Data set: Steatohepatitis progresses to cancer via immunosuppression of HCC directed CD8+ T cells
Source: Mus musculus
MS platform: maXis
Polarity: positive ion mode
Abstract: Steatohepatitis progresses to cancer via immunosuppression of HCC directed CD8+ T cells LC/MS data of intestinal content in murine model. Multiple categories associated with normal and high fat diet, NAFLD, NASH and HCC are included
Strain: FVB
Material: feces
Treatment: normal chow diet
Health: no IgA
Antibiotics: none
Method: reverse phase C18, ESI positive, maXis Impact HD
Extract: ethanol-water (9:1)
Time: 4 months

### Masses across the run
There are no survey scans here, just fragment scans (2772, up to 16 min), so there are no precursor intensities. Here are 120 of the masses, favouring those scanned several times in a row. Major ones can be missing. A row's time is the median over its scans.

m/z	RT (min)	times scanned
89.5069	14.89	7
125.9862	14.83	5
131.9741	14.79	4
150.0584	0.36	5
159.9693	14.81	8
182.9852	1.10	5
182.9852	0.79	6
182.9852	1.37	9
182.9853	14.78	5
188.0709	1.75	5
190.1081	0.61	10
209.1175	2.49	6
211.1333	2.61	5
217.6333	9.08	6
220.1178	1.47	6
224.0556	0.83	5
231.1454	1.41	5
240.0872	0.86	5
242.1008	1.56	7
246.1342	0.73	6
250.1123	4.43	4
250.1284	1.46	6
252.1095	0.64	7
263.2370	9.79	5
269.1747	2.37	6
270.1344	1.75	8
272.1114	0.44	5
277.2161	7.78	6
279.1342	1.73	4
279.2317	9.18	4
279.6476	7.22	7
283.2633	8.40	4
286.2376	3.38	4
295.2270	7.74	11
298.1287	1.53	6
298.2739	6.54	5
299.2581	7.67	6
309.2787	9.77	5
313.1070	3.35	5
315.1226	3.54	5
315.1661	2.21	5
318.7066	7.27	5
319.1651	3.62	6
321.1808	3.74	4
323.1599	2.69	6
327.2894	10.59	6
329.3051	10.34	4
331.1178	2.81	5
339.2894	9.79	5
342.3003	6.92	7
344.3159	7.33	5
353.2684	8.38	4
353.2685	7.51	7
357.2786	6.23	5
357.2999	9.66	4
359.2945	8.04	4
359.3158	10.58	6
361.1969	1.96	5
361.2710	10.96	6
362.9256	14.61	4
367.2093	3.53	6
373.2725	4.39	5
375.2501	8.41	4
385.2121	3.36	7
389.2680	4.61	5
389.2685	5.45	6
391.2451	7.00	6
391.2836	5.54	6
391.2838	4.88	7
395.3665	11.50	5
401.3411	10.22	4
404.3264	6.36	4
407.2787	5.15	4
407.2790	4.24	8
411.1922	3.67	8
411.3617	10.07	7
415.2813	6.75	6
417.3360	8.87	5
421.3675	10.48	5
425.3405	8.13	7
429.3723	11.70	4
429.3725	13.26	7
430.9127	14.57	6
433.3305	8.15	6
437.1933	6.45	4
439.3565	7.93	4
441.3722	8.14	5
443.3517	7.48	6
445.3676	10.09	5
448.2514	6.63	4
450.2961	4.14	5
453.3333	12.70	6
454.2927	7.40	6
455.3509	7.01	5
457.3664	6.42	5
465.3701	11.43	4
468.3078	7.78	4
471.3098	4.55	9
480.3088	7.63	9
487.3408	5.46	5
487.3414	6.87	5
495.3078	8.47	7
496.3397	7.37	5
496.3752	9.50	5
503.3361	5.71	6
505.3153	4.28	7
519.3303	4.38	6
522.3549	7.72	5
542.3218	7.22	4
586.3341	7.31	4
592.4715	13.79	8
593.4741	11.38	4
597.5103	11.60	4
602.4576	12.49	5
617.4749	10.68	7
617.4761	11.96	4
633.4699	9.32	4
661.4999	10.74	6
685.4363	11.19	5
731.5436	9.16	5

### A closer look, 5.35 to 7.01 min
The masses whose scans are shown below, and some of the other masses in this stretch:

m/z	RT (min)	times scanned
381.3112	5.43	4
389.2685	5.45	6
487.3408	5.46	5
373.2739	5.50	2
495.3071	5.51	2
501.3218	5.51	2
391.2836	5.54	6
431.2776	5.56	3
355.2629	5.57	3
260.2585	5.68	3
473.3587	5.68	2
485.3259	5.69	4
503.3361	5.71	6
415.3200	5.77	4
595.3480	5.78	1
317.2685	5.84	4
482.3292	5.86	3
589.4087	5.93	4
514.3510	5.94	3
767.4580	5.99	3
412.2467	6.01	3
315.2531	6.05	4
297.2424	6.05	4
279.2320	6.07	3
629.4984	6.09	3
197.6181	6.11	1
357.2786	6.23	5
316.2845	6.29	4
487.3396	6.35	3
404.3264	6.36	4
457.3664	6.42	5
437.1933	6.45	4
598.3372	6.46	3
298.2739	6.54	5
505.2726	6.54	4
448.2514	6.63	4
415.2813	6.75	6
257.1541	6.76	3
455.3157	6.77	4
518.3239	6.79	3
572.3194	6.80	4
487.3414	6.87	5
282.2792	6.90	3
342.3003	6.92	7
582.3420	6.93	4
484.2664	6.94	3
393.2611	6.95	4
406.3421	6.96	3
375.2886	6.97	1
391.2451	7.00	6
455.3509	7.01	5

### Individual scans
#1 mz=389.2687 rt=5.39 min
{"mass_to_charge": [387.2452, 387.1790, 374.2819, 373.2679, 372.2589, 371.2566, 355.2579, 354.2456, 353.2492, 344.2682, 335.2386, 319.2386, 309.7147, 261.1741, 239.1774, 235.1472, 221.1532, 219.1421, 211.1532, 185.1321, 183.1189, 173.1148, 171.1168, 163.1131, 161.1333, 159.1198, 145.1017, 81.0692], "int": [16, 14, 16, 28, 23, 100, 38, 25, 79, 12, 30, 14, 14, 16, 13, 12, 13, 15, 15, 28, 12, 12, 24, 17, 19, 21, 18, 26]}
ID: Ion formula C24H37O4+; adduct and structure open.

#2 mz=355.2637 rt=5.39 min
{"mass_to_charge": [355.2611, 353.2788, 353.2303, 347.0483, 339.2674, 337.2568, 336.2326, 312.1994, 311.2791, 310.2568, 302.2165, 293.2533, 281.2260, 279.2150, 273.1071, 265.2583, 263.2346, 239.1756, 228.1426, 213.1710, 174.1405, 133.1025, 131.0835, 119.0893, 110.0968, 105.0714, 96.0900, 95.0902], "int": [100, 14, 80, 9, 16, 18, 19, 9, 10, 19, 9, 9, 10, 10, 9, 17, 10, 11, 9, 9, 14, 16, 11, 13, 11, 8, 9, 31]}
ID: Ion formula probably C24H35O2+. Much of the strong signal is not assigned to this ion.

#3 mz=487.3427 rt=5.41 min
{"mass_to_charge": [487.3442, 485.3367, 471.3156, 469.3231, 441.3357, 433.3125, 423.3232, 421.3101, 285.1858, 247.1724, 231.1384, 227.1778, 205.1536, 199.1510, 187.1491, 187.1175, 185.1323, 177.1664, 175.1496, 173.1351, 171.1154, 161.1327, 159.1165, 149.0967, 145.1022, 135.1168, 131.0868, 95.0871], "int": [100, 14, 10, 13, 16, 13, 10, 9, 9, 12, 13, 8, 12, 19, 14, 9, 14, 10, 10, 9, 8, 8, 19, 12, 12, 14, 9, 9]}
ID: Ion formula C30H47O5+; adduct and structure open.

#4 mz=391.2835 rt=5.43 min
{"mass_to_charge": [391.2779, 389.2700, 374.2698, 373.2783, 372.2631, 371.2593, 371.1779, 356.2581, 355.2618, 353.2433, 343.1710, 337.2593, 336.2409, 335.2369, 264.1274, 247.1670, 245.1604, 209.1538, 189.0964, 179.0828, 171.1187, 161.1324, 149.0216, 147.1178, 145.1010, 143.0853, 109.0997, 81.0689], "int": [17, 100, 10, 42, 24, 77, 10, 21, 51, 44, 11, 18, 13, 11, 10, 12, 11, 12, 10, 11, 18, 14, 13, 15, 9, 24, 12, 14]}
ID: Likely formula C24H38O4 ([M+H]+, ion C24H39O4+).

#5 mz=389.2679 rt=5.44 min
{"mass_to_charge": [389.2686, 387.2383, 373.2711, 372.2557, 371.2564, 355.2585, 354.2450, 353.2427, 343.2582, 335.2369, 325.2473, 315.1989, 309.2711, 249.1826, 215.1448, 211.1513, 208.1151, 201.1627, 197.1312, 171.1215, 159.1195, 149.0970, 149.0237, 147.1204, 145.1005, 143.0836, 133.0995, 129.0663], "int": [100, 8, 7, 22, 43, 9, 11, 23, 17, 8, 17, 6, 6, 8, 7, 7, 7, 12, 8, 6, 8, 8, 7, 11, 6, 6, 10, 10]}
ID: Ion formula C24H37O4+; adduct and structure open.

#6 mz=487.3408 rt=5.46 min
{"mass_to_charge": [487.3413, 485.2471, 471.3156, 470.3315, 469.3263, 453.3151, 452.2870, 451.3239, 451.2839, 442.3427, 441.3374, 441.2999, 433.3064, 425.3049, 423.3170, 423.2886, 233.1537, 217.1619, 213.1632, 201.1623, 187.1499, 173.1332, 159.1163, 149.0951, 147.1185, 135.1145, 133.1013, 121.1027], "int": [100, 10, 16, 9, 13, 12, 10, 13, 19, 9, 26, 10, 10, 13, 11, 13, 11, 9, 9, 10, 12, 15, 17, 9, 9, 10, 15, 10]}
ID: Ion formula C30H47O5+; adduct and structure open.

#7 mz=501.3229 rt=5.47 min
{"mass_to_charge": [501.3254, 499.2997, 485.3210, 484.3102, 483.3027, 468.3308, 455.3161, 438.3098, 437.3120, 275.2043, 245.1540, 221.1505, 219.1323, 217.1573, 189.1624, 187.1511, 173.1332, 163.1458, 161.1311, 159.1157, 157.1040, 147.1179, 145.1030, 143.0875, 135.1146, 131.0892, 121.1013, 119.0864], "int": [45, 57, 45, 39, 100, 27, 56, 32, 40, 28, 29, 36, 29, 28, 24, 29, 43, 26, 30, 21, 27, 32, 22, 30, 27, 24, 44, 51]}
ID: Ion formula probably C30H45O6+. A better scan would help confirm this. Much of the strong signal is not assigned to this ion.

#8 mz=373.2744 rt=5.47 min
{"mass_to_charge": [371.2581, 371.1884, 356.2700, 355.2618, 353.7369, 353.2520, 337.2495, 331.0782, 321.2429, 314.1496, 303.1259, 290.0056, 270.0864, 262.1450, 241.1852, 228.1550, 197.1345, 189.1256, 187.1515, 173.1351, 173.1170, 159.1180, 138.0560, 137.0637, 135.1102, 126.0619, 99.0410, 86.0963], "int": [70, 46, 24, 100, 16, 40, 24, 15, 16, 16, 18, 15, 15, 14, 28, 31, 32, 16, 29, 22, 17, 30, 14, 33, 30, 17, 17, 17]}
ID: Elutes with scan 4, and together they fit one molecule, C24H38O4, as [M+H]+ there and [M+H-H2O]+ here. Without that clue: Precursor loses H2O to 355.2618. Low-mass fragments fit 86.0963 C5H12N+. Often a marker: 86.0963 (leucine or isoleucine immonium); isomers are possible. Formula: undetermined. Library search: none.

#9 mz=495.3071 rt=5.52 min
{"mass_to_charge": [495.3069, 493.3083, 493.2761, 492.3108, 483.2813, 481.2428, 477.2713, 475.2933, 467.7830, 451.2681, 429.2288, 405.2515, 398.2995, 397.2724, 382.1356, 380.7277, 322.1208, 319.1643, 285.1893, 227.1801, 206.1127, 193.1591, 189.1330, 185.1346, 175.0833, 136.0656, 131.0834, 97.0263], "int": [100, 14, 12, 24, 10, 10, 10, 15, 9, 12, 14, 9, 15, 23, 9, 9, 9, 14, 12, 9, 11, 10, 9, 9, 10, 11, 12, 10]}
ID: Ion formula C29H44NaO5+; adduct and structure open. Another ion of the same compound would help confirm this.

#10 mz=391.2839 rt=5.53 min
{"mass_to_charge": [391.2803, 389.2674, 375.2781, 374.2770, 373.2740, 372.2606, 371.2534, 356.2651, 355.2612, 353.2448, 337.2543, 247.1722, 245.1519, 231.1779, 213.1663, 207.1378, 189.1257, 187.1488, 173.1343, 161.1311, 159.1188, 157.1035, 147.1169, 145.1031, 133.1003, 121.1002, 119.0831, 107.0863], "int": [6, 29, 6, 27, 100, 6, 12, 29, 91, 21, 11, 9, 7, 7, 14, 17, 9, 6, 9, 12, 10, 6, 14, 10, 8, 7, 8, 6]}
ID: Ion formula C24H39O4+; adduct and structure open. A better scan would help confirm this.
Peak formulas, by exact mass: 107.0863 C8H11+ | 121.1002 C9H13+ | 133.1003 C10H13+ | 147.1169 C11H15+ | 187.1488 C14H19+ | 207.1378 C13H19O2+ | 245.1519 C16H21O2+ | 355.2612 C24H35O2+ (loss of 2 H2O) | 373.2740 C24H37O3+ (loss of H2O) | 391.2803 C24H39O4+ (precursor)
Ranked candidates for C24H38O4 [M+H]+: 7alpha-hydroxy-3-oxo-5beta-cholan-24-oate, CC(CCC(=O)O)C1CCC2C3C(O)CC4CC(=O)CCC4(C)C3CCC12C: 0.06 | 3a,7k-chenodeoxy-cholic-acid, CC(CCC(=O)O)C1CCC2C3C(=O)CC4CC(O)CCC4(C)C3CCC12C: 0.06 | 12alpha-hydroxy-3-oxo-5beta-cholan-24-oate, CC(CCC(=O)O)C1CCC2C3CCC4CC(=O)CCC4(C)C3CC(O)C12C: 0.05 | 3beta-Hydroxy-11-oxo-5beta-cholan-24-oic Acid, CC(CCC(=O)O)C1CCC2C3CCC4CC(O)CCC4(C)C3C(=O)CC12C: 0.04 | other: 0.79

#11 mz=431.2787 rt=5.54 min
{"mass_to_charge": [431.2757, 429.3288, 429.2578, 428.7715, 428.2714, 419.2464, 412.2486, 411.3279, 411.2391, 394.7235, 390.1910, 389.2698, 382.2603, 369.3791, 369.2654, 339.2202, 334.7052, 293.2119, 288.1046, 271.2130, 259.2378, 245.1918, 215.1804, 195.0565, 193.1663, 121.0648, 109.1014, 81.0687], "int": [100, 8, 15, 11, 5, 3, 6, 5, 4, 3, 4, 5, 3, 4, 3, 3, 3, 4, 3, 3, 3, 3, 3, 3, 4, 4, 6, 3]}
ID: Ion formula probably C24H40NaO5+. A better scan would help confirm this.

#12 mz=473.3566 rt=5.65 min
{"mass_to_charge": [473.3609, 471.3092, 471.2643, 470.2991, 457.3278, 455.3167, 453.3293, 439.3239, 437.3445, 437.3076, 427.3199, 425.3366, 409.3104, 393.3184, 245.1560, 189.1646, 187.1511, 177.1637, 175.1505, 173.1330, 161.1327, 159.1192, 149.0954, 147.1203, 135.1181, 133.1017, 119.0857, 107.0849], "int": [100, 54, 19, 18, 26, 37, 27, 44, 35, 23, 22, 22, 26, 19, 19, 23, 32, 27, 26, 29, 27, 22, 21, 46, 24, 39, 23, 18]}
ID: Low-mass fragments fit 173.1330 C13H17+, 161.1327 C12H17+, 133.1017 C10H13+, 119.0857 C9H11+, 107.0849 C8H11+. Formula: undetermined. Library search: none.

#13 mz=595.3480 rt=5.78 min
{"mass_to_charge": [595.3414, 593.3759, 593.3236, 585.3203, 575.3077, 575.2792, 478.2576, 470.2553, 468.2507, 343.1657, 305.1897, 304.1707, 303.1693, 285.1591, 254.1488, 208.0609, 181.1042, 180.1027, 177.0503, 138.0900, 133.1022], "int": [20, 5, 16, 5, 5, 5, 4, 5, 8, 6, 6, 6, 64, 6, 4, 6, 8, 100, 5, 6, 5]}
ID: Ion formula probably C33H47N4O6+.

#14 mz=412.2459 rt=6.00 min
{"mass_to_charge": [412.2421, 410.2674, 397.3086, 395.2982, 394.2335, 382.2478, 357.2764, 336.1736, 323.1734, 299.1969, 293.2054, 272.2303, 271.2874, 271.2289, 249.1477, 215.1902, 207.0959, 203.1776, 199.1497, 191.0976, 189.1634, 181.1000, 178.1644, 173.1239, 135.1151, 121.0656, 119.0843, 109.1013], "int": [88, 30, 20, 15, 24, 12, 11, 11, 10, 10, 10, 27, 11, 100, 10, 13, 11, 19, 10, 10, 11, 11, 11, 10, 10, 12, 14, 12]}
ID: Precursor loses H2O to 394.2335. Low-mass fragments fit 109.1013 C8H13+. Formula: undetermined. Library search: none.

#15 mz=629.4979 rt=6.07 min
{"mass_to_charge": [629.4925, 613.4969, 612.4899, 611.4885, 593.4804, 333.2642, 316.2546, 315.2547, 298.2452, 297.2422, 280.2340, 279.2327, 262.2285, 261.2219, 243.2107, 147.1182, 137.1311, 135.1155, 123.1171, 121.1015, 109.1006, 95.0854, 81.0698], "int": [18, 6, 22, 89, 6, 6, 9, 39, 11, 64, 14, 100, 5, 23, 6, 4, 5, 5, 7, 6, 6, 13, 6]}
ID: Ion formula C36H69O8+; adduct and structure open.
Peak formulas, by exact mass: 81.0698 C6H9+ | 95.0854 C7H11+ | 109.1006 C8H13+ | 121.1015 C9H13+ | 123.1171 C9H15+ | 243.2107 C18H27+ | 261.2219 C18H29O+ | 279.2327 C18H31O2+ | 297.2422 C18H33O3+ | 333.2642 C18H37O5+ | 611.4885 C36H67O7+ (loss of H2O) | 629.4925 C36H69O8+ (precursor)

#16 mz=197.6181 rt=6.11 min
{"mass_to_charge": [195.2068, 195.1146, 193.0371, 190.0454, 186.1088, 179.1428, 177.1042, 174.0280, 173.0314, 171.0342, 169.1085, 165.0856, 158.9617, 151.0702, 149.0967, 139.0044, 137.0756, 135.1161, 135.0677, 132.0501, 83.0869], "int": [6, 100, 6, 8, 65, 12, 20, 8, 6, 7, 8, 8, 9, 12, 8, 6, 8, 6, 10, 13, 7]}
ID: Formula: undetermined. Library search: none.

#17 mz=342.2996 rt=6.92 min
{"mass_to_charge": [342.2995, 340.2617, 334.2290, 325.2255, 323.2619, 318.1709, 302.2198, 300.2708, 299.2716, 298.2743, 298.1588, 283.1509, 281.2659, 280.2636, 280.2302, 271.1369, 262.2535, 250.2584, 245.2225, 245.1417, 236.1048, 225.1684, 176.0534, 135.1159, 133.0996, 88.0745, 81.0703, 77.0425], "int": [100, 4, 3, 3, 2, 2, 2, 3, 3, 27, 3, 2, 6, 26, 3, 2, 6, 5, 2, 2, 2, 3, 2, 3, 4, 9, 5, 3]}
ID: Ion formula probably C20H40NO3+.
Peak formulas, by exact mass: 81.0703 C6H9+ | 135.1159 C10H15+ | 262.2535 C18H32N+ | 280.2636 C18H34NO+ (loss of C2H6O2) | 298.2743 C18H36NO2+ (loss of C2H4O) | 342.2995 C20H40NO3+ (precursor)

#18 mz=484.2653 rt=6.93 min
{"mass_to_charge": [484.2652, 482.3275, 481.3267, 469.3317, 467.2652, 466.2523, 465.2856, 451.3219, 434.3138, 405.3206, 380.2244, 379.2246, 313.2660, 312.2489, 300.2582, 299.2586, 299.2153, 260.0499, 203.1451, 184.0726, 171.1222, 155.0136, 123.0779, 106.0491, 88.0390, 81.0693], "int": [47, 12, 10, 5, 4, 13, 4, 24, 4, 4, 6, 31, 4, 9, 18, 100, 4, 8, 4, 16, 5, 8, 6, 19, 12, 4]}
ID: A weak lead: LPS 15:0, C21H42NO9P, [M+H]+.
Peak formulas, by exact mass: 81.0693 C6H9+ | 88.0390 C3H6NO2+ | 106.0491 C3H8NO3+ | 184.0726 C5H15NO4P+ | 299.2586 C18H35O3+ | 379.2246 C18H36O6P+ | 484.2652 C21H43NO9P+ (precursor)

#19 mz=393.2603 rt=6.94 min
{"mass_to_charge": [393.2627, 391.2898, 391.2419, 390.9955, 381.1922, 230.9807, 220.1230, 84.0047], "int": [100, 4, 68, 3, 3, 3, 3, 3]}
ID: Ion formula probably C21H38NaO5+. A better scan would help confirm this.

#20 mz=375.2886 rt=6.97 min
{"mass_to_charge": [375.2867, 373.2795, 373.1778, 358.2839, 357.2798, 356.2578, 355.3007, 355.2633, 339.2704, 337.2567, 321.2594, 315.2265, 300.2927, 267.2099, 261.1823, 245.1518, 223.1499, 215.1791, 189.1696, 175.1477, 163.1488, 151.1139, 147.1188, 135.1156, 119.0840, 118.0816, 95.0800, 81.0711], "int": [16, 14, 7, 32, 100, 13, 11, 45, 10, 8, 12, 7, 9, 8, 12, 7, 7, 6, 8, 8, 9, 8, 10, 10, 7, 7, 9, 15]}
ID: Ion formula C24H39O3+; adduct and structure open.

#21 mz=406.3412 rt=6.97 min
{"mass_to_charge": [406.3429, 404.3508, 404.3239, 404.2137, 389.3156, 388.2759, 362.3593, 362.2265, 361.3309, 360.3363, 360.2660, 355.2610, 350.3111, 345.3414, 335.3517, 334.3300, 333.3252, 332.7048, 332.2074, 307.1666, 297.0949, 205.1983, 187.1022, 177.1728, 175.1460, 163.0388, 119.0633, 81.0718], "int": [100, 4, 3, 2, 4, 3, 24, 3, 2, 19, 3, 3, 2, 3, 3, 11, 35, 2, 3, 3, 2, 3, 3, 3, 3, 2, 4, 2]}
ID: Likely formula C24H43N3O2 ([M+H]+, ion C24H44N3O2+). A better scan would help confirm this.
Peak formulas, by exact mass: 333.3252 C22H41N2+ (loss of C2H3NO2) | 360.3363 C23H42N3+ (loss of CH2O2) | 389.3156 C24H41N2O2+ (loss of NH3) | 406.3429 C24H44N3O2+ (precursor)

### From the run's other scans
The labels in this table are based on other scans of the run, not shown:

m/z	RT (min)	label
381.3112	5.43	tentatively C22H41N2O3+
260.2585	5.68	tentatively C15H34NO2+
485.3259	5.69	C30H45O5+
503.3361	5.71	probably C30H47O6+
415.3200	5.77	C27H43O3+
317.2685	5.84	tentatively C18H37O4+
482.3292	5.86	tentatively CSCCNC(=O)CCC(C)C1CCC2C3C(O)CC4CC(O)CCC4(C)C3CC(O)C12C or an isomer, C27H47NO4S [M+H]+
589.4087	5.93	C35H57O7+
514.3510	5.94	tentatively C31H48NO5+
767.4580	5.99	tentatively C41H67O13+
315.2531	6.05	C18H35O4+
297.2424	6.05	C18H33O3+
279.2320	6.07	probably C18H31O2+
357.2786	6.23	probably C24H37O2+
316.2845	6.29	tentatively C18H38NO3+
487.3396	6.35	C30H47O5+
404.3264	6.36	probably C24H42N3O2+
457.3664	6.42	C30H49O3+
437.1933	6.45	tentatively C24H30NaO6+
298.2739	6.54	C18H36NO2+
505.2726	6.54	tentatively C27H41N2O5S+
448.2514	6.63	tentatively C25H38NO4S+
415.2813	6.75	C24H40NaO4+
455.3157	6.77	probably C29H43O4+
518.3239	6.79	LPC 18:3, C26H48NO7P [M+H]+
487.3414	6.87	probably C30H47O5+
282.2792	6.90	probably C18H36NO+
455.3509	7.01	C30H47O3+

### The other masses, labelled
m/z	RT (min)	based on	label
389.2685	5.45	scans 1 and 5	probably C24H37O4+
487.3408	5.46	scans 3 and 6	probably C30H47O5+
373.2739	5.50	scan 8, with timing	probably [M+H-H2O]+ of the molecule that gives 391.2836 (C24H38O4)
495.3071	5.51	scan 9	probably C29H44NaO5+
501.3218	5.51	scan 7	tentatively C30H45O6+ (the spectrum may be mixed)
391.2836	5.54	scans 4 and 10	probably C24H38O4 [M+H]+
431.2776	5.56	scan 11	tentatively C24H40NaO5+
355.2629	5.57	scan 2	tentatively C24H35O2+ (the spectrum may be mixed)
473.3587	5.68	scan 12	unknown
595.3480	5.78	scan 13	tentatively C33H47N4O6+
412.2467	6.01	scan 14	unknown
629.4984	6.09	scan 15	C36H69O8+
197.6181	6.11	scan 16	unknown
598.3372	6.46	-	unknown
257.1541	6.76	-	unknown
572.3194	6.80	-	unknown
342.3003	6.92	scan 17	tentatively C20H40NO3+
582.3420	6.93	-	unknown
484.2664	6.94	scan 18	tentatively LPS 15:0, C21H42NO9P [M+H]+
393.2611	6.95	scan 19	tentatively C21H38NaO5+
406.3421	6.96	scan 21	probably C24H43N3O2 [M+H]+
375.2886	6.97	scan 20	probably C24H39O3+
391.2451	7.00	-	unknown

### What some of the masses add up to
- At 5.54 min, 2 masses probably come from one molecule, C24H38O4: 391.2836 [M+H]+ and 373.2739 [M+H-H2O]+.